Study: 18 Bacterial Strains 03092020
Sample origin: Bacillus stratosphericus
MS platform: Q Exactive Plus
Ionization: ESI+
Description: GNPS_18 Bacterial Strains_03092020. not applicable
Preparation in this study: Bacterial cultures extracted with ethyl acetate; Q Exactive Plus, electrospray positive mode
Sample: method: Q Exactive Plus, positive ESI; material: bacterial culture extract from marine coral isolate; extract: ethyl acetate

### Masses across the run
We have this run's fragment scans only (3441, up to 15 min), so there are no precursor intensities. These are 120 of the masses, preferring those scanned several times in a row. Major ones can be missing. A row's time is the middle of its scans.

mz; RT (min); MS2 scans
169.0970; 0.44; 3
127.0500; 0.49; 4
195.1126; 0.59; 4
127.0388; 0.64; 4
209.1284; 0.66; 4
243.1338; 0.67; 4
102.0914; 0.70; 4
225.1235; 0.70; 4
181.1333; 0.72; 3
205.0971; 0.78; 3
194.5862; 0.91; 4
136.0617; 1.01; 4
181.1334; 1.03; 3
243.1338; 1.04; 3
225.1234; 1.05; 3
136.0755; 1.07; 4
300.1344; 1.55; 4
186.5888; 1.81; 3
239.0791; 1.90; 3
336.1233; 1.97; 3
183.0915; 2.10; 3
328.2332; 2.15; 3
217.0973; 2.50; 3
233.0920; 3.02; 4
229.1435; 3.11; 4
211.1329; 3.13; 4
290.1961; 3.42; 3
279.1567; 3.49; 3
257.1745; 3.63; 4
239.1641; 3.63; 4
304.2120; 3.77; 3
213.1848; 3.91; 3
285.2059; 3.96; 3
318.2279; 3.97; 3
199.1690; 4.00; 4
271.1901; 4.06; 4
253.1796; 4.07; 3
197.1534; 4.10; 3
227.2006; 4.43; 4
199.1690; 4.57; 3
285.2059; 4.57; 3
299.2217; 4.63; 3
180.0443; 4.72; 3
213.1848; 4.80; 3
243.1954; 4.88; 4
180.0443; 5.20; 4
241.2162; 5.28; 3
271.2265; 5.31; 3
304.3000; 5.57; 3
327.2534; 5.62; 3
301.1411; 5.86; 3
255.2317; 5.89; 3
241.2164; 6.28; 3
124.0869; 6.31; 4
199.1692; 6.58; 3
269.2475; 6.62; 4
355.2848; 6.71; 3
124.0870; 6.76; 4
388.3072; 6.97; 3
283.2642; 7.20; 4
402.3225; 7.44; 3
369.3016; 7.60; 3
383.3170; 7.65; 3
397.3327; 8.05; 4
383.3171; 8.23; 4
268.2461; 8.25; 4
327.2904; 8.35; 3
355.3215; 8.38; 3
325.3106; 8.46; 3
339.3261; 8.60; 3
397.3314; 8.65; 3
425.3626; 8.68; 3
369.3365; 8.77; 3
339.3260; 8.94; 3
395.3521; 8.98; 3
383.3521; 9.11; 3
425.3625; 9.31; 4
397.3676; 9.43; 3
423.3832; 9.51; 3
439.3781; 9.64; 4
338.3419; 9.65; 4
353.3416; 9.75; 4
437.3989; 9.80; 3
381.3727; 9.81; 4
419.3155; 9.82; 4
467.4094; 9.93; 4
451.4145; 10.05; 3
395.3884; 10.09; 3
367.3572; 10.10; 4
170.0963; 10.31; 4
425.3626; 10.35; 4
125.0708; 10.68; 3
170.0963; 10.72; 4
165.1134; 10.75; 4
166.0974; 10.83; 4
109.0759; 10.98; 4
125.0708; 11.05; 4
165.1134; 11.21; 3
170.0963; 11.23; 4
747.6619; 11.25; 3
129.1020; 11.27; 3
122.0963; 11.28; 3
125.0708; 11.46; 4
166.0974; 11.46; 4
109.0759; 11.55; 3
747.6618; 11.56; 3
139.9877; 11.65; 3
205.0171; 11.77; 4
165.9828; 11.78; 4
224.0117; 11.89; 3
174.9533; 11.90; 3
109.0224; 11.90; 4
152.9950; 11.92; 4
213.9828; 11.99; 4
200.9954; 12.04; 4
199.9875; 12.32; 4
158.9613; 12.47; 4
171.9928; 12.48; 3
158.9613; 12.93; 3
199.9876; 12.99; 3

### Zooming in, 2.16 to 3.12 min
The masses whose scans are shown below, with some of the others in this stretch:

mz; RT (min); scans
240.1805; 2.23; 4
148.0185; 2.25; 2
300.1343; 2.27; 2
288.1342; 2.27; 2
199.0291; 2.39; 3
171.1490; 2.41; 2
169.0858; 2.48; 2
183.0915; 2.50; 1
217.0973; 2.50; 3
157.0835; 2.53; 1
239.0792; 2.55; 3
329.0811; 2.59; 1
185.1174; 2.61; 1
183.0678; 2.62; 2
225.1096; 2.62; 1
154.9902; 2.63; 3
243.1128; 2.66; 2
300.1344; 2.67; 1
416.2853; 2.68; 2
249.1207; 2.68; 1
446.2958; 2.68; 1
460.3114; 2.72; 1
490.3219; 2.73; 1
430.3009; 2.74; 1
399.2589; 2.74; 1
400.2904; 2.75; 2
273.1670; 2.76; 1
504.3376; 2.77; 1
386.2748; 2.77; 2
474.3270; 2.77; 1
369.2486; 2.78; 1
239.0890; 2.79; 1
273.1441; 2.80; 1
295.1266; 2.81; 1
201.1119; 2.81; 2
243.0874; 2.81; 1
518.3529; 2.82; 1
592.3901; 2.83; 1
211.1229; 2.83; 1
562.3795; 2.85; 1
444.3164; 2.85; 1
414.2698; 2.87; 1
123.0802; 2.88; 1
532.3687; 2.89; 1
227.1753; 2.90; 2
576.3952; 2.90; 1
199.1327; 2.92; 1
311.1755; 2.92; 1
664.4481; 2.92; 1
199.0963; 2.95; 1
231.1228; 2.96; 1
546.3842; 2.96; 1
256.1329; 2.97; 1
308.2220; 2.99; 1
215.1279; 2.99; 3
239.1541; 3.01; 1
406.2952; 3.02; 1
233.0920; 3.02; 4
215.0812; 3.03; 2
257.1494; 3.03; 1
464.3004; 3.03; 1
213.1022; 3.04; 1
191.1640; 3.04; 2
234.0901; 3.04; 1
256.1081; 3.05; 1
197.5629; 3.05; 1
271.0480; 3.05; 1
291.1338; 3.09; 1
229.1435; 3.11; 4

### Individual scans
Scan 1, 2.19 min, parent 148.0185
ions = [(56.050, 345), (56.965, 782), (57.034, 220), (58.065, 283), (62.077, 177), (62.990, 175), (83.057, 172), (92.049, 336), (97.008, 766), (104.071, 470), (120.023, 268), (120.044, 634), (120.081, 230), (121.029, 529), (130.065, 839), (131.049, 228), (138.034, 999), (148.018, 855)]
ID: Mass differences fit CO to 120.023. Low-mass fragments fit 57.034 C3H5O+, 56.050 C3H6N+. No formula scored well. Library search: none.

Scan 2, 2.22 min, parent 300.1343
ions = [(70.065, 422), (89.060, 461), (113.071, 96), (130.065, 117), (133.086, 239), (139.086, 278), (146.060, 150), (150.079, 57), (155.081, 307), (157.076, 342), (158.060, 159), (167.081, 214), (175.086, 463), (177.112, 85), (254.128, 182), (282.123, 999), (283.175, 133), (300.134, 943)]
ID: [M+H]+ of C16H17N3O3; a weak lead is O=C1C2CC3(O)c4ccccc4NC3N2C(=O)C2CCCN12 or something close to it. Estimated probability 0.51. Likely class: Indoles and derivatives.
Assigned peaks: m/z 300.134 C16H18N3O3+ precursor | m/z 282.123 C16H16N3O2+ (loss of H2O) | m/z 254.128 C15H16N3O+ (loss of CH2O2) | m/z 175.086 C10H11N2O+ (loss of C6H7NO2) | m/z 167.081 C8H11N2O2+ (loss of C8H7NO) | m/z 158.060 C10H8NO+ (loss of C6H10N2O2) | m/z 157.076 C10H9N2+ (loss of C6H9NO3) | m/z 155.081 C7H11N2O2+ (loss of C9H7NO) | m/z 146.060 C9H8NO+ (loss of C7H10N2O2) | m/z 139.086 C7H11N2O+ (loss of C9H7NO2) | m/z 130.065 C9H8N+ (loss of C7H10N2O3) | m/z 113.071 C5H9N2O+ (loss of C11H9NO2) | m/z 70.065 C4H8N+

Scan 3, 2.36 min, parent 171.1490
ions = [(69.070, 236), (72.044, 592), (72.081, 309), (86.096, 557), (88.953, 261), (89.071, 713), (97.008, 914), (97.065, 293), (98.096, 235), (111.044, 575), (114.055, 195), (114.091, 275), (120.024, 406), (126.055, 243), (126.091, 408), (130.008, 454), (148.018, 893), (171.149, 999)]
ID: C9H19N2O+; most likely C9H18N2O as [M+H]+. No structure assigned. A better scan would help confirm this. Estimated probability 0.73.
Structure candidates for C9H18N2O [M+H]+, most likely first: 3-Cyclohexyl-1,1-dimethylurea, CN(C)C(=O)NC1CCCCC1, p=0.35 | other, p=0.65
Assigned peaks: m/z 171.149 C9H19N2O+ precursor | m/z 126.091 C7H12NO+ (loss of C2H7N) | m/z 114.091 C6H12NO+ (loss of C3H7N) | m/z 98.096 C6H12N+ (loss of C3H7NO) | m/z 97.065 C6H9O+ (loss of C3H10N2) | m/z 89.071 C3H9N2O+ (loss of C6H10) | m/z 86.096 C5H12N+ (loss of C4H7NO) | m/z 72.081 C4H10N+ (loss of C5H9NO) | m/z 72.044 C3H6NO+ (loss of C6H13N) | m/z 69.070 C5H9+ (loss of C4H10N2O)

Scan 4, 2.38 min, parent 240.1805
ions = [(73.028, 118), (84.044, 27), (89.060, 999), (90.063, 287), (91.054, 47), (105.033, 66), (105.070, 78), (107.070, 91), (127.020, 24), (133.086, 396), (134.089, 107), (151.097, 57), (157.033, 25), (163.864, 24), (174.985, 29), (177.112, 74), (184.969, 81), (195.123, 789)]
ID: [M+NH4]+ of C10H22O5; a weak lead is 3,6,9,12-Tetraoxatetradecan-1-ol, CCOCCOCCOCCOCCO or something close to it. Estimated probability 0.52. Likely class: Organooxygen compounds.
Structure candidates for C10H22O5 [M+NH4]+, most likely first: 3,6,9,12-Tetraoxatetradecan-1-ol, CCOCCOCCOCCOCCO, p=0.44 | other, p=0.56
Assigned peaks: m/z 195.123 C8H19O5+ (loss of C2H7N) | m/z 177.112 C8H17O4+ | m/z 151.097 C6H15O4+ (loss of C4H11NO) | m/z 107.070 C4H11O3+ (loss of C6H15NO2) | m/z 105.070 C8H9+ | m/z 91.054 C7H7+ | m/z 89.060 C4H9O2+ | m/z 73.028 C3H5O2+

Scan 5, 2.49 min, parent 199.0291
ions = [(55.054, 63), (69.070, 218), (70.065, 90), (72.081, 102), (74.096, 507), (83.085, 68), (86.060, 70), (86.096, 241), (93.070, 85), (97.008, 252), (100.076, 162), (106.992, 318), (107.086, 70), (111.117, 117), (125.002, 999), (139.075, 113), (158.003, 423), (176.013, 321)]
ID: Low-mass fragments fit 55.054 C4H7+. No formula scored well. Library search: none.

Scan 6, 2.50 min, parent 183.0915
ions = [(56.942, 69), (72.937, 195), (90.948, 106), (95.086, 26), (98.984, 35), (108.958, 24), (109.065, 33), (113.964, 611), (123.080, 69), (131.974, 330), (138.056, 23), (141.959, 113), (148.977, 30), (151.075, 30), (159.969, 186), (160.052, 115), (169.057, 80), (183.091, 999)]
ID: Likely inorganic or metal-containing ion. A better scan would help confirm this. Estimated probability 0.78.

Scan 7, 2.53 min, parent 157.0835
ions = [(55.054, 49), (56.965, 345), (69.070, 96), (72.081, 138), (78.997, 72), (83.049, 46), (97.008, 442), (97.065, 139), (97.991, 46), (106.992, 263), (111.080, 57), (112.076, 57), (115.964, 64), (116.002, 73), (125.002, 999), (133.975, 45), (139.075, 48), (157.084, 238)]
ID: Tentative composition C6H14NaO3+. Much of the strong signal is not assigned to this ion.

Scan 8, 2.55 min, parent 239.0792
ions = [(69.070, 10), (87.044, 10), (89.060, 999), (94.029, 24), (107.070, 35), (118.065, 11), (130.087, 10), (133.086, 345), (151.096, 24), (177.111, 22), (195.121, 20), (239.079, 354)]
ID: C12H12N2NaO2+; most likely C12H12N2O2 as [M+Na]+. No structure assigned. This ion alone may not settle the call. Estimated probability 0.89.

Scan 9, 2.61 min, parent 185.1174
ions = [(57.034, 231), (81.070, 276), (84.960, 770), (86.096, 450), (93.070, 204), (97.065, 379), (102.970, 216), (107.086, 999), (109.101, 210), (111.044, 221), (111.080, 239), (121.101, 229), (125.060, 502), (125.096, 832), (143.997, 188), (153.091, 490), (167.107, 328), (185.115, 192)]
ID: Mass differences fit H2O to 167.107, CH4O to 153.091, C2H4O2 to 125.096, CH2O2 + H2O to 121.101. Low-mass fragments fit 125.096 C8H13O+, 125.060 C7H9O2+, 121.101 C9H13+, 111.080 C7H11O+, 111.044 C6H7O2+, 109.101 C8H13+, 107.086 C8H11+, 97.065 C6H9O+, 93.070 C7H9+, 81.070 C6H9+, 57.034 C3H5O+. No formula scored well. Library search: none.

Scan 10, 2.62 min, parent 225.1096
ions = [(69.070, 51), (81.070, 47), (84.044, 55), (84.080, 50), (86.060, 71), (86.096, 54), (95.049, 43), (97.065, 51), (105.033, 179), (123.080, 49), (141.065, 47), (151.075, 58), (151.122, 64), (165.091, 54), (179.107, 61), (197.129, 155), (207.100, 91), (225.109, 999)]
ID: Mass differences fit H2O to 207.100. Low-mass fragments fit 151.122 C9H15N2+, 86.096 C5H12N+, 86.060 C4H8NO+, 84.080 C5H10N+, 81.070 C6H9+, 69.070 C5H9+. Commonly read as 86.096 (leucine or isoleucine immonium), 84.080 (lysine or pipecolate immonium), though other structures fit. No formula scored well. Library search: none.

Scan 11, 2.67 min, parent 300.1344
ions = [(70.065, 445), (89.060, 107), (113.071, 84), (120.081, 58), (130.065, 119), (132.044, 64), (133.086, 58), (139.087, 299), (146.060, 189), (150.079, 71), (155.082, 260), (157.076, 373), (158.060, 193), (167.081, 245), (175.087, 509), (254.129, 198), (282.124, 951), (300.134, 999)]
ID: [M+H]+ of C16H17N3O3; a weak lead is O=C1C2CC3(O)c4ccccc4NC3N2C(=O)C2CCCN12 or something close to it. Estimated probability 0.53.
Assigned peaks: m/z 300.134 C16H18N3O3+ precursor | m/z 282.124 C16H16N3O2+ (loss of H2O) | m/z 254.129 C15H16N3O+ (loss of CH2O2) | m/z 175.087 C10H11N2O+ (loss of C6H7NO2) | m/z 167.081 C8H11N2O2+ (loss of C8H7NO) | m/z 158.060 C10H8NO+ (loss of C6H10N2O2) | m/z 157.076 C10H9N2+ (loss of C6H9NO3) | m/z 155.082 C7H11N2O2+ (loss of C9H7NO) | m/z 146.060 C9H8NO+ (loss of C7H10N2O2) | m/z 139.087 C7H11N2O+ (loss of C9H7NO2) | m/z 132.044 C8H6NO+ (loss of C8H12N2O2) | m/z 130.065 C9H8N+ (loss of C7H10N2O3) | m/z 120.081 C8H10N+ (loss of C8H8N2O3) | m/z 113.071 C5H9N2O+ (loss of C11H9NO2) | m/z 70.065 C4H8N+

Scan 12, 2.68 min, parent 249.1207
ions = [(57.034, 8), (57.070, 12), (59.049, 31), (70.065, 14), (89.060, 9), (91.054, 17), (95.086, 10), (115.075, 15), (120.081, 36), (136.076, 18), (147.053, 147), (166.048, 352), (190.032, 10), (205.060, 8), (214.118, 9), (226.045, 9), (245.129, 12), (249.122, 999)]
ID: C11H18N2NaO3+; most likely C11H18N2O3 as [M+Na]+. No structure assigned. Estimated probability 0.72.
Assigned peaks: m/z 249.122 C11H18N2NaO3+ precursor | m/z 166.048 C6H9NNaO3+ (loss of C5H9N) | m/z 147.053 C6H8N2NaO+ (loss of C5H10O2) | m/z 136.076 C8H10NO+ (loss of C3H8NNaO2) | m/z 120.081 C8H10N+ (loss of C3H8NNaO3) | m/z 115.075 C6H11O2+ (loss of C5H7N2NaO) | m/z 91.054 C7H7+ (loss of C4H11N2NaO3) | m/z 70.065 C4H8N+ (loss of C7H10NNaO3) | m/z 59.049 C3H7O+ (loss of C8H11N2NaO2)

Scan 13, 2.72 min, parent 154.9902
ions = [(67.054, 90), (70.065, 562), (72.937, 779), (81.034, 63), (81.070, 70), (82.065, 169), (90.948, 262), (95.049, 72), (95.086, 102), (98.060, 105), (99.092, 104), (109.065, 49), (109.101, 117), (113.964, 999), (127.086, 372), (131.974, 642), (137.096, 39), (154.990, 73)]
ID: Reads as iron adduct ion (FeC4H7N2O+). Estimated probability 0.95.

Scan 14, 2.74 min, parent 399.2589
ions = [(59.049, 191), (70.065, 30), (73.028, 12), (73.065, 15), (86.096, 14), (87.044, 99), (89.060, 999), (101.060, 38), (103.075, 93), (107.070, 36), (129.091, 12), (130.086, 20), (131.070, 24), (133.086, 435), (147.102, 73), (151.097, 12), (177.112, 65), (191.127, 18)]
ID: Tentative composition C18H39O9+. Estimated probability 0.54.
Structure candidates for C18H38O9 [M+H]+, most likely first: CC(O)COC(C)COCCOCCOCCOCCOCCOCCO (in silico), p=0.06 | COCCOCCOCCOCCOCCOCCOCCOCCOC, p=0.06 | other, p=0.88
Assigned peaks: m/z 177.112 C8H17O4+ | m/z 147.102 C7H15O3+ | m/z 133.086 C6H13O3+ | m/z 103.075 C5H11O2+ | m/z 89.060 C4H9O2+ | m/z 87.044 C4H7O2+ | m/z 59.049 C3H7O+

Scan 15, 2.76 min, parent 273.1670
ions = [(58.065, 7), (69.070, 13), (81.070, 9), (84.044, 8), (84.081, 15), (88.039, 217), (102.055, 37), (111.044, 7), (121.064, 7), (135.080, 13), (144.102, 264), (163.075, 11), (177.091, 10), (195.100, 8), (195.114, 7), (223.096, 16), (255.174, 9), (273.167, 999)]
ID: Tentative composition C12H26NaO5+. This ion alone may not settle the call.

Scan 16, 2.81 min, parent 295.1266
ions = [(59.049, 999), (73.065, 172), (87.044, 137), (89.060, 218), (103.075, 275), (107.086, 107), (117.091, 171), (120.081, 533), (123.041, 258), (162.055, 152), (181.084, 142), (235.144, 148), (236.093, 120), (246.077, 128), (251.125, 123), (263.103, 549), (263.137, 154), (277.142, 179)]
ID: Low-mass fragments fit 120.081 C8H10N+, 107.086 C8H11+, 89.060 C4H9O2+, 87.044 C4H7O2+, 73.065 C4H9O+, 59.049 C3H7O+. Commonly read as 120.081 (phenylalanine immonium), 89.060 (polyethylene glycol unit), though other structures fit. No formula scored well. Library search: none.

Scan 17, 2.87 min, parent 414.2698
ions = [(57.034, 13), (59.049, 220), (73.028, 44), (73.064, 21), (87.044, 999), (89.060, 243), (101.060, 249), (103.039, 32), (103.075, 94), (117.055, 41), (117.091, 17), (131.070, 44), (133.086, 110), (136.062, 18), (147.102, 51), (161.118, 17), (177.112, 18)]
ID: C18H40NO9+; most likely C18H36O9 as [M+NH4]+. No structure assigned. Estimated probability 0.83.
Structure candidates for C18H36O9 [M+NH4]+, most likely first: CCOC(=O)CCOCCOCCOCCOCCOCCOCCOC, p=0.47 | CCOCCOCCOCCOCCOCCOCCOCCC(=O)OC, p=0.07 | other, p=0.46
Assigned peaks: m/z 147.102 C7H15O3+ | m/z 133.086 C6H13O3+ | m/z 131.070 C6H11O3+ | m/z 117.055 C5H9O3+ | m/z 103.075 C5H11O2+ | m/z 101.060 C5H9O2+ | m/z 89.060 C4H9O2+ | m/z 87.044 C4H7O2+ | m/z 73.028 C3H5O2+ | m/z 59.049 C3H7O+

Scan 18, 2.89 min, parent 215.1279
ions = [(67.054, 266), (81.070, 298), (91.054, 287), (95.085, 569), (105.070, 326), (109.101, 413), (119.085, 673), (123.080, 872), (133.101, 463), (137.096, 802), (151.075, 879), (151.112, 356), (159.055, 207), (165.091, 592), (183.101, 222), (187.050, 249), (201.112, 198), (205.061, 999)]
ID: Mass differences fit CH4O to 183.101, CH2O2 + H2O to 151.112. Low-mass fragments fit 151.112 C10H15O+, 109.101 C8H13+, 95.085 C7H11+, 81.070 C6H9+, 67.054 C5H7+. No formula scored well. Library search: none.

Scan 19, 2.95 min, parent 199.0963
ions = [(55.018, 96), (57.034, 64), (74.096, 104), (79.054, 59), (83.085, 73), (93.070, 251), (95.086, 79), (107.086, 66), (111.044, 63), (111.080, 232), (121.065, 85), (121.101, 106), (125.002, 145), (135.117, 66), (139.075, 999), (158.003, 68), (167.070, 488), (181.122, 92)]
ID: C10H15O4+; most likely C10H14O4 as [M+H]+. No structure assigned. Estimated probability 0.86.
Assigned peaks: m/z 167.070 C9H11O3+ (loss of CH4O) | m/z 139.075 C8H11O2+ (loss of C2H4O2) | m/z 121.101 C9H13+ (loss of CH2O4) | m/z 121.065 C8H9O+ (loss of C2H6O3) | m/z 111.080 C7H11O+ (loss of C3H4O3) | m/z 111.044 C6H7O2+ (loss of C4H8O2) | m/z 107.086 C8H11+ (loss of C2H4O4) | m/z 95.086 C7H11+ (loss of C3H4O4) | m/z 93.070 C7H9+ (loss of C3H6O4) | m/z 83.085 C6H11+ (loss of C4H4O4) | m/z 79.054 C6H7+ (loss of C4H8O4) | m/z 57.034 C3H5O+ (loss of C7H10O3) | m/z 55.018 C3H3O+ (loss of C7H12O3)

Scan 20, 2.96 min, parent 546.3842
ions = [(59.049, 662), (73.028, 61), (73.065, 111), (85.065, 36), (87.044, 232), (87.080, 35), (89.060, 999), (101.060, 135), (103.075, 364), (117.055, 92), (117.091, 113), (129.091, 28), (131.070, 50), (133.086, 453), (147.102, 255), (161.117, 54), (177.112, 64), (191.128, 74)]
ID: Tentative composition C25H56NO11+. Estimated probability 0.61.
Structure candidates for C25H52O11 [M+NH4]+, most likely first: CCCCOCCOCCOCCOCCOCCOCCOCCOCCOCCOCCOC, p=0.24 | other, p=0.76
Assigned peaks: m/z 191.128 C9H19O4+ | m/z 177.112 C8H17O4+ | m/z 161.117 C8H17O3+ | m/z 147.102 C7H15O3+ | m/z 133.086 C6H13O3+ | m/z 131.070 C6H11O3+ | m/z 117.091 C6H13O2+ | m/z 117.055 C5H9O3+ | m/z 103.075 C5H11O2+ | m/z 101.060 C5H9O2+ | m/z 89.060 C4H9O2+ | m/z 87.044 C4H7O2+ | m/z 73.065 C4H9O+ | m/z 73.028 C3H5O2+ | m/z 59.049 C3H7O+

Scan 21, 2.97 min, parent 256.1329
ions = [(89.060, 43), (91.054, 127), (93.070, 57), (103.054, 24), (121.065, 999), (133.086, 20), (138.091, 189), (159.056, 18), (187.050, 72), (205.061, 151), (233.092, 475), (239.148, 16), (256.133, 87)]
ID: Tentatively N-[2-(4-hydroxyphenyl)ethyl]-2-phenylacetamide, O=C(Cc1ccccc1)NCCc1ccc(O)cc1 (C16H17NO2, [M+H]+). Estimated probability 0.63.
Structure candidates for C16H17NO2 [M+H]+, most likely first: N-[2-(4-hydroxyphenyl)ethyl]-2-phenylacetamide, O=C(Cc1ccccc1)NCCc1ccc(O)cc1, p=0.63 | other, p=0.37
Assigned peaks: m/z 256.133 C16H18NO2+ precursor | m/z 138.091 C8H12NO+ (loss of C8H6O) | m/z 121.065 C8H9O+ (loss of C8H9NO) | m/z 93.070 C7H9+ (loss of C9H9NO2) | m/z 91.054 C7H7+ (loss of C9H11NO2)

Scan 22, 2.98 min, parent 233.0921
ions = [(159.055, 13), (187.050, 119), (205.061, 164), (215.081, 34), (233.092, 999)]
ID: nalidixic acid, CCn1cc(C(=O)O)c(=O)c2ccc(C)nc21; C12H12N2O3, [M+H]+. No standard was run. Estimated probability 0.93. Likely class: Diazanaphthalenes.
Structure candidates for C12H12N2O3 [M+H]+, most likely first: nalidixic acid, CCn1cc(C(=O)O)c(=O)c2ccc(C)nc21, p=0.93 | other, p=0.07
Assigned peaks: m/z 233.092 C12H13N2O3+ precursor | m/z 215.081 C12H11N2O2+ (loss of H2O) | m/z 205.061 C10H9N2O3+ (loss of C2H4) | m/z 187.050 C10H7N2O2+ (loss of C2H6O) | m/z 159.055 C9H7N2O+ (loss of C3H6O2)

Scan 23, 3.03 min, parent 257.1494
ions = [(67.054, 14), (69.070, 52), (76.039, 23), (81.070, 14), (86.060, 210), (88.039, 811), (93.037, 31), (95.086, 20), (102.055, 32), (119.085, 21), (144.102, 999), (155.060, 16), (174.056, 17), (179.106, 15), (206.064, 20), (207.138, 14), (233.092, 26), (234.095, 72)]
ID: Tentative composition C12H21N2O4+. Estimated probability 0.51.
Assigned peaks: m/z 144.102 C7H14NO2+ (loss of C5H7NO2) | m/z 88.039 C3H6NO2+ (loss of C9H15NO2) | m/z 86.060 C4H8NO+ (loss of C8H13NO3) | m/z 69.070 C5H9+ (loss of C7H12N2O4)

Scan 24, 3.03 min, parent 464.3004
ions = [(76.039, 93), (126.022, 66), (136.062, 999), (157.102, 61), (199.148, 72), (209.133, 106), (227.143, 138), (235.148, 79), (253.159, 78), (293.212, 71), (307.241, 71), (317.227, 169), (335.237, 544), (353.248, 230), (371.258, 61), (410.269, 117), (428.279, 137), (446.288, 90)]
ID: C26H42NO6+; most likely C26H41NO6 as [M+H]+. No structure assigned. Estimated probability 0.90.
Structure candidates for C26H41NO6 [M+H]+, most likely first: CC(CCC(=O)NCC(=O)O)C1CCC2C3C(O)CC4CC(O)CCC4(C)C3CC(=O)C12C (in silico), p=0.12 | other, p=0.88
Assigned peaks: m/z 446.288 C26H40NO5+ (loss of H2O) | m/z 428.279 C26H38NO4+ (loss of 2 H2O) | m/z 410.269 C26H36NO3+ (loss of 3 H2O) | m/z 371.258 C24H35O3+ (loss of C2H7NO3) | m/z 353.248 C24H33O2+ | m/z 335.237 C24H31O+ | m/z 317.227 C24H29+ | m/z 307.241 C23H31+ | m/z 293.212 C18H29O3+ (loss of C8H13NO3) | m/z 253.159 C18H21O+ | m/z 235.148 C18H19+ | m/z 227.143 C16H19O+ | m/z 209.133 C16H17+ | m/z 199.148 C15H19+ | m/z 157.102 C12H13+ | m/z 76.039 C2H6NO2+

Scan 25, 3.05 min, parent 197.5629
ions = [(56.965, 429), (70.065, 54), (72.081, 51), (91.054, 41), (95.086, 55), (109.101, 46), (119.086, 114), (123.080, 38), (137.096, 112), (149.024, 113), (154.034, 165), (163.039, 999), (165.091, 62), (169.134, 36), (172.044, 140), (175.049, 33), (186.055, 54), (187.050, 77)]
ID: No formula scored well. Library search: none.

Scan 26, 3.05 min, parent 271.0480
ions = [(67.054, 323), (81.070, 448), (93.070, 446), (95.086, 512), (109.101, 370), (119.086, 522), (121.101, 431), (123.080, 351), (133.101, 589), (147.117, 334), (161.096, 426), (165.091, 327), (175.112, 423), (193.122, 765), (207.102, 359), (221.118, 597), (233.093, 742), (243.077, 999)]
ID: Comes out with scan 22, and the two masses fit one molecule, C12H12N2O3, as [M+H]+ there and [M+K]+ here. So this ion is probably C12H12KN2O3+.

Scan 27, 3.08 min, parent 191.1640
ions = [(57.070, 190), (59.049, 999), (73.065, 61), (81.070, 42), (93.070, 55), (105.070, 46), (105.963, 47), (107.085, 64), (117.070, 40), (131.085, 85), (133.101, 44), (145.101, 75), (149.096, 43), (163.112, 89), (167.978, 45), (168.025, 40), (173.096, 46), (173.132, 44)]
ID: Tentative composition C10H23O3+. The call may need more than this one scan. Estimated probability 0.82.
Assigned peaks: m/z 107.085 C8H11+ | m/z 93.070 C7H9+ | m/z 81.070 C6H9+ | m/z 73.065 C4H9O+ (loss of C6H14O2) | m/z 59.049 C3H7O+ (loss of C7H16O2) | m/z 57.070 C4H9+ (loss of C6H14O3)

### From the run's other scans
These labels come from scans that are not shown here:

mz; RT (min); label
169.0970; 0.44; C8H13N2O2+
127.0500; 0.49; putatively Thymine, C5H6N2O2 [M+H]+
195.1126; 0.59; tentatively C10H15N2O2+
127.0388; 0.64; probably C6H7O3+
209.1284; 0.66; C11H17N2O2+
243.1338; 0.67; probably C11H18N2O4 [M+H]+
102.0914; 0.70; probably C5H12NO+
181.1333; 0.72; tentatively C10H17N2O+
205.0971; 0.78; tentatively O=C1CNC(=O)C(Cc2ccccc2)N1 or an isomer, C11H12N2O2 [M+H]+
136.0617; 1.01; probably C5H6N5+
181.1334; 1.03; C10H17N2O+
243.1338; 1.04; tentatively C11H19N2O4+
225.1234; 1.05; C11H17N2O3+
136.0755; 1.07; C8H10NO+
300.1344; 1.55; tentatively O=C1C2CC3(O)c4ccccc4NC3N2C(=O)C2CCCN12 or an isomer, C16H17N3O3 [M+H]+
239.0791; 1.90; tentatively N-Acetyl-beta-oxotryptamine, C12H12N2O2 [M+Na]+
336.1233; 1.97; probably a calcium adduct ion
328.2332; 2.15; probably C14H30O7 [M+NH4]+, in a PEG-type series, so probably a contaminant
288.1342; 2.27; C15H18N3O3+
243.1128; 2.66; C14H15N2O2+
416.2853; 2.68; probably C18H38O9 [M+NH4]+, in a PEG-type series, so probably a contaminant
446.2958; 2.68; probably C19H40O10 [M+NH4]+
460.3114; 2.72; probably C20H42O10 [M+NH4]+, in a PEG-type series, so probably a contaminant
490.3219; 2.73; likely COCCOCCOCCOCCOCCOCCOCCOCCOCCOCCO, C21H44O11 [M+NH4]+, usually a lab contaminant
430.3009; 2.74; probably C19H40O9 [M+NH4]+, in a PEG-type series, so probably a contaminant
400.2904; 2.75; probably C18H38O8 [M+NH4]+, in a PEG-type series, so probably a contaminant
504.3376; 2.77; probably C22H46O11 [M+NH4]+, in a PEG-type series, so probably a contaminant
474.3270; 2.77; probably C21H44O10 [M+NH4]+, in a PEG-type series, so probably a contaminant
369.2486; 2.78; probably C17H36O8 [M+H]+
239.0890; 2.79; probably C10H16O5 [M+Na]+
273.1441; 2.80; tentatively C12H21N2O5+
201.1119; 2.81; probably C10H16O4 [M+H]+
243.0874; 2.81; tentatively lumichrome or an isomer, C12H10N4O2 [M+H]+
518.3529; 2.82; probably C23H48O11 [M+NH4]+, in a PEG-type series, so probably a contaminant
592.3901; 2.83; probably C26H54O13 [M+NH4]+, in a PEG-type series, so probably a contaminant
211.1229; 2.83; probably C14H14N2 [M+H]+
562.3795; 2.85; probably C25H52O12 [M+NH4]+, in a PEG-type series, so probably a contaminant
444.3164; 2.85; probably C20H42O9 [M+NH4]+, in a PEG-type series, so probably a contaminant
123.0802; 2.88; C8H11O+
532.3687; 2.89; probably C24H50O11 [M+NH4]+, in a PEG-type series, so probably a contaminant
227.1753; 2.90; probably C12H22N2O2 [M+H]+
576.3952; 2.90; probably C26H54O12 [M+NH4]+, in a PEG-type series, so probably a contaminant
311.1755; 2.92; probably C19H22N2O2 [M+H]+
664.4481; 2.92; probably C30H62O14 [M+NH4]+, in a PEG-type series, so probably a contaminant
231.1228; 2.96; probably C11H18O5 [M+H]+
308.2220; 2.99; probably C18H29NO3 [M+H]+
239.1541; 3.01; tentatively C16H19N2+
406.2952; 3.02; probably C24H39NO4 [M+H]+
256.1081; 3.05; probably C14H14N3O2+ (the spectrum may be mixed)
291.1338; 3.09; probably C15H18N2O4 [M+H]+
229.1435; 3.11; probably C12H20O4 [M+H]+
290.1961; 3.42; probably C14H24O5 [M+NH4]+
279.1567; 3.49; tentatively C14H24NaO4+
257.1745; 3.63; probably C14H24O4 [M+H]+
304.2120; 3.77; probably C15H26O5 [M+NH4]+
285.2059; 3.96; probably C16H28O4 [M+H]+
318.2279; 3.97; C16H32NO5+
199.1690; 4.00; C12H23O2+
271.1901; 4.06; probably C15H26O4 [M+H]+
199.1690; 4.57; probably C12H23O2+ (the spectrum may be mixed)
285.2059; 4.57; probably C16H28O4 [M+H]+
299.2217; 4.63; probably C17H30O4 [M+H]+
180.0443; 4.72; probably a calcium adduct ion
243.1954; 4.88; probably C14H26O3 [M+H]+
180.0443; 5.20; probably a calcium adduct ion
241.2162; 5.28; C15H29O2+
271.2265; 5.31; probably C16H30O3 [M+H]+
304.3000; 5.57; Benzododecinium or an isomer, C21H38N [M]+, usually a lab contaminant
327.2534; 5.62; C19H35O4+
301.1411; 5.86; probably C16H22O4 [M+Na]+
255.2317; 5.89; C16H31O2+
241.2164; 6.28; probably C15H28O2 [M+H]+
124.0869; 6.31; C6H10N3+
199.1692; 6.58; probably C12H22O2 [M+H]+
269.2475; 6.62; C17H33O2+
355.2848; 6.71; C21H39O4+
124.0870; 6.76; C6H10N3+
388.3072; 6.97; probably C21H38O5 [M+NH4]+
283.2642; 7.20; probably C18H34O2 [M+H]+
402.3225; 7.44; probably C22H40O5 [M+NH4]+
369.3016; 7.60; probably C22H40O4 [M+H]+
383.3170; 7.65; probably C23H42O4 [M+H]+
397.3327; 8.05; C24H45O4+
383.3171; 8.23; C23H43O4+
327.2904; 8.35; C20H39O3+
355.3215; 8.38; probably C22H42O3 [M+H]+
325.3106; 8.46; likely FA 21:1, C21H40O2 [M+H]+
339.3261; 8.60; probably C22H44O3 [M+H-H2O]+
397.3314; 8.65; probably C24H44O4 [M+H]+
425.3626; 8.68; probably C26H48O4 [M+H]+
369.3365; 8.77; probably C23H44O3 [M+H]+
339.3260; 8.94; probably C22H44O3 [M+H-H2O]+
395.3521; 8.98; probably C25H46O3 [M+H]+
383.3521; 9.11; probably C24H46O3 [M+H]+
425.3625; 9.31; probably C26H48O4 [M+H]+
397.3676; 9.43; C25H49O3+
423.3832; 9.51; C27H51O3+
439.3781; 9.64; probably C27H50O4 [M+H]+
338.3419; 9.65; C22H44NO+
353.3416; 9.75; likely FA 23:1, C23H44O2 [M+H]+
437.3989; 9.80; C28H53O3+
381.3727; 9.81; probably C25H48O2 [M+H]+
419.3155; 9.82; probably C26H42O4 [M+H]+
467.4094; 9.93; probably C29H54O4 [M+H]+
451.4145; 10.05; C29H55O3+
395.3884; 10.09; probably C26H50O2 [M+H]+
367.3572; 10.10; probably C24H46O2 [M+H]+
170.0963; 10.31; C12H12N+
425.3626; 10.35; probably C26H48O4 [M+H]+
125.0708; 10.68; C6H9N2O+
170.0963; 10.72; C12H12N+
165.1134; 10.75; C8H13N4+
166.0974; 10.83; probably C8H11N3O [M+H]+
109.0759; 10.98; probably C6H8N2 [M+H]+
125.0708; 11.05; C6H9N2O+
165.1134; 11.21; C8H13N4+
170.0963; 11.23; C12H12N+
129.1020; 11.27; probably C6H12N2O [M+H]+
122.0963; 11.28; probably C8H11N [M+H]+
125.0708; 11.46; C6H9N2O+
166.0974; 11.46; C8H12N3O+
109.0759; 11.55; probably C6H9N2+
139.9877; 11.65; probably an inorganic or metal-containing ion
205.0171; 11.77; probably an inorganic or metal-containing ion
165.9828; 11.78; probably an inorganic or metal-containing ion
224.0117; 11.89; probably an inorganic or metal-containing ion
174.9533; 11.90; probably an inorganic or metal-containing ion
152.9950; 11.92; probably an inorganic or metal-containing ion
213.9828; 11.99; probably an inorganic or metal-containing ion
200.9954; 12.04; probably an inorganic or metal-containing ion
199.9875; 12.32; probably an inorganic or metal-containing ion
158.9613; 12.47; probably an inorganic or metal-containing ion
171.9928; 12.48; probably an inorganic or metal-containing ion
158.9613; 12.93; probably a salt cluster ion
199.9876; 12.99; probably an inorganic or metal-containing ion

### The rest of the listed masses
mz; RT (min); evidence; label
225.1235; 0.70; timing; probably [M+H-H2O]+ of the molecule that gives 243.1338 (C11H18N2O4)
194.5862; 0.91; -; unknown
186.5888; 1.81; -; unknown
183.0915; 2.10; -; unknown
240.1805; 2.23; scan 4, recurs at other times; tentatively 3,6,9,12-Tetraoxatetradecan-1-ol or an isomer, C10H22O5 [M+NH4]+, usually a lab contaminant (perhaps background, or a peak's tail)
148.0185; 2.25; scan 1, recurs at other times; unknown (perhaps background, or a peak's tail)
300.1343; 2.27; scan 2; tentatively O=C1C2CC3(O)c4ccccc4NC3N2C(=O)C2CCCN12 or an isomer, C16H17N3O3 [M+H]+
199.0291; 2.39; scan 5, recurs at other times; unknown (perhaps background, or a peak's tail)
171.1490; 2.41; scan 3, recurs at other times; probably C9H18N2O [M+H]+ (perhaps background, or a peak's tail)
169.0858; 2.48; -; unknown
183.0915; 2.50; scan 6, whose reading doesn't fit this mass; unknown
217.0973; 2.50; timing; probably [M+H]+ of the molecule that gives 239.0792 (C12H12N2O2)
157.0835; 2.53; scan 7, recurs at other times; tentatively C6H14NaO3+ (the spectrum may be mixed) (perhaps background, or a peak's tail)
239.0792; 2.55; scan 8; probably C12H12N2O2 [M+Na]+
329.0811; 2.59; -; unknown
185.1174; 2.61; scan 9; unknown
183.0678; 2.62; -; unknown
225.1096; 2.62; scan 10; unknown
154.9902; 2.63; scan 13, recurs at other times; probably an iron adduct ion (perhaps background, or a peak's tail)
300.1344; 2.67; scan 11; tentatively O=C1C2CC3(O)c4ccccc4NC3N2C(=O)C2CCCN12 or an isomer, C16H17N3O3 [M+H]+
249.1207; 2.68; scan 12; probably C11H18N2O3 [M+Na]+
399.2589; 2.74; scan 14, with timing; probably [M+H]+ of the molecule that gives 416.2853 (C18H38O9), in a PEG-type series, so probably a contaminant
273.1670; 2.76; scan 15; tentatively C12H26NaO5+
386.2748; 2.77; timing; probably [M+NH4]+ of the molecule that gives 369.2486 (C17H36O8)
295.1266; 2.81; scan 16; unknown
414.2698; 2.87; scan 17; probably C18H36O9 [M+NH4]+
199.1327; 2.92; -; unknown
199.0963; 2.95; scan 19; probably C10H14O4 [M+H]+
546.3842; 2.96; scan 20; tentatively C25H56NO11+
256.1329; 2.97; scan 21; tentatively N-[2-(4-hydroxyphenyl)ethyl]-2-phenylacetamide, C16H17NO2 [M+H]+
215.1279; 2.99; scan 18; unknown
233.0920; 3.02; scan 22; nalidixic acid, C12H12N2O3 [M+H]+
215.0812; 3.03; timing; probably [M+H-H2O]+ of the molecule that gives 233.0920 (nalidixic acid)
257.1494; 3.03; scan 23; tentatively C12H21N2O4+
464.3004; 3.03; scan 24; probably C26H41NO6 [M+H]+
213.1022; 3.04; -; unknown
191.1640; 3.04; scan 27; tentatively C10H23O3+
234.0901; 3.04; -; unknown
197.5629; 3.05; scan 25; unknown
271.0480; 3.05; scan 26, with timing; probably [M+K]+ of the molecule that gives 233.0920 (nalidixic acid)
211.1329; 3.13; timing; probably [M+H-H2O]+ of the molecule that gives 229.1435 (C12H20O4)
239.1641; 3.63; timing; probably [M+H-H2O]+ of the molecule that gives 257.1745 (C14H24O4)
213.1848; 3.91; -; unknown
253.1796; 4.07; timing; probably [M+H-H2O]+ of the molecule that gives 271.1901 (C15H26O4)
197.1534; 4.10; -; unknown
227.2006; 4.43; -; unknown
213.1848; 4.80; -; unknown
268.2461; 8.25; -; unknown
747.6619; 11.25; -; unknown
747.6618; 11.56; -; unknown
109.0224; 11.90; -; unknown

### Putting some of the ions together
- At 0.67 min, 2 masses probably come from one molecule, C11H18N2O4: 243.1338 [M+H]+ and 225.1235 [M+H-H2O]+.
- At 2.55 min, 2 masses probably come from one molecule, C12H12N2O2: 239.0792 [M+Na]+ and 217.0973 [M+H]+.
- At 2.68 min, 2 masses probably come from one molecule, C18H38O9, in a PEG-type series, so probably a contaminant: 416.2853 [M+NH4]+ and 399.2589 [M+H]+.
- At 2.78 min, 2 masses probably come from one molecule, C17H36O8: 369.2486 [M+H]+ and 386.2748 [M+NH4]+.
- At 3.02 min, 3 masses probably come from one molecule, nalidixic acid (C12H12N2O3): 233.0920 [M+H]+, 271.0480 [M+K]+ and 215.0812 [M+H-H2O]+.
- At 3.11 min, 2 masses probably come from one molecule, C12H20O4: 229.1435 [M+H]+ and 211.1329 [M+H-H2O]+.
- At 3.63 min, 2 masses probably come from one molecule, C14H24O4: 257.1745 [M+H]+ and 239.1641 [M+H-H2O]+.
- At 4.06 min, 2 masses probably come from one molecule, C15H26O4: 271.1901 [M+H]+ and 253.1796 [M+H-H2O]+.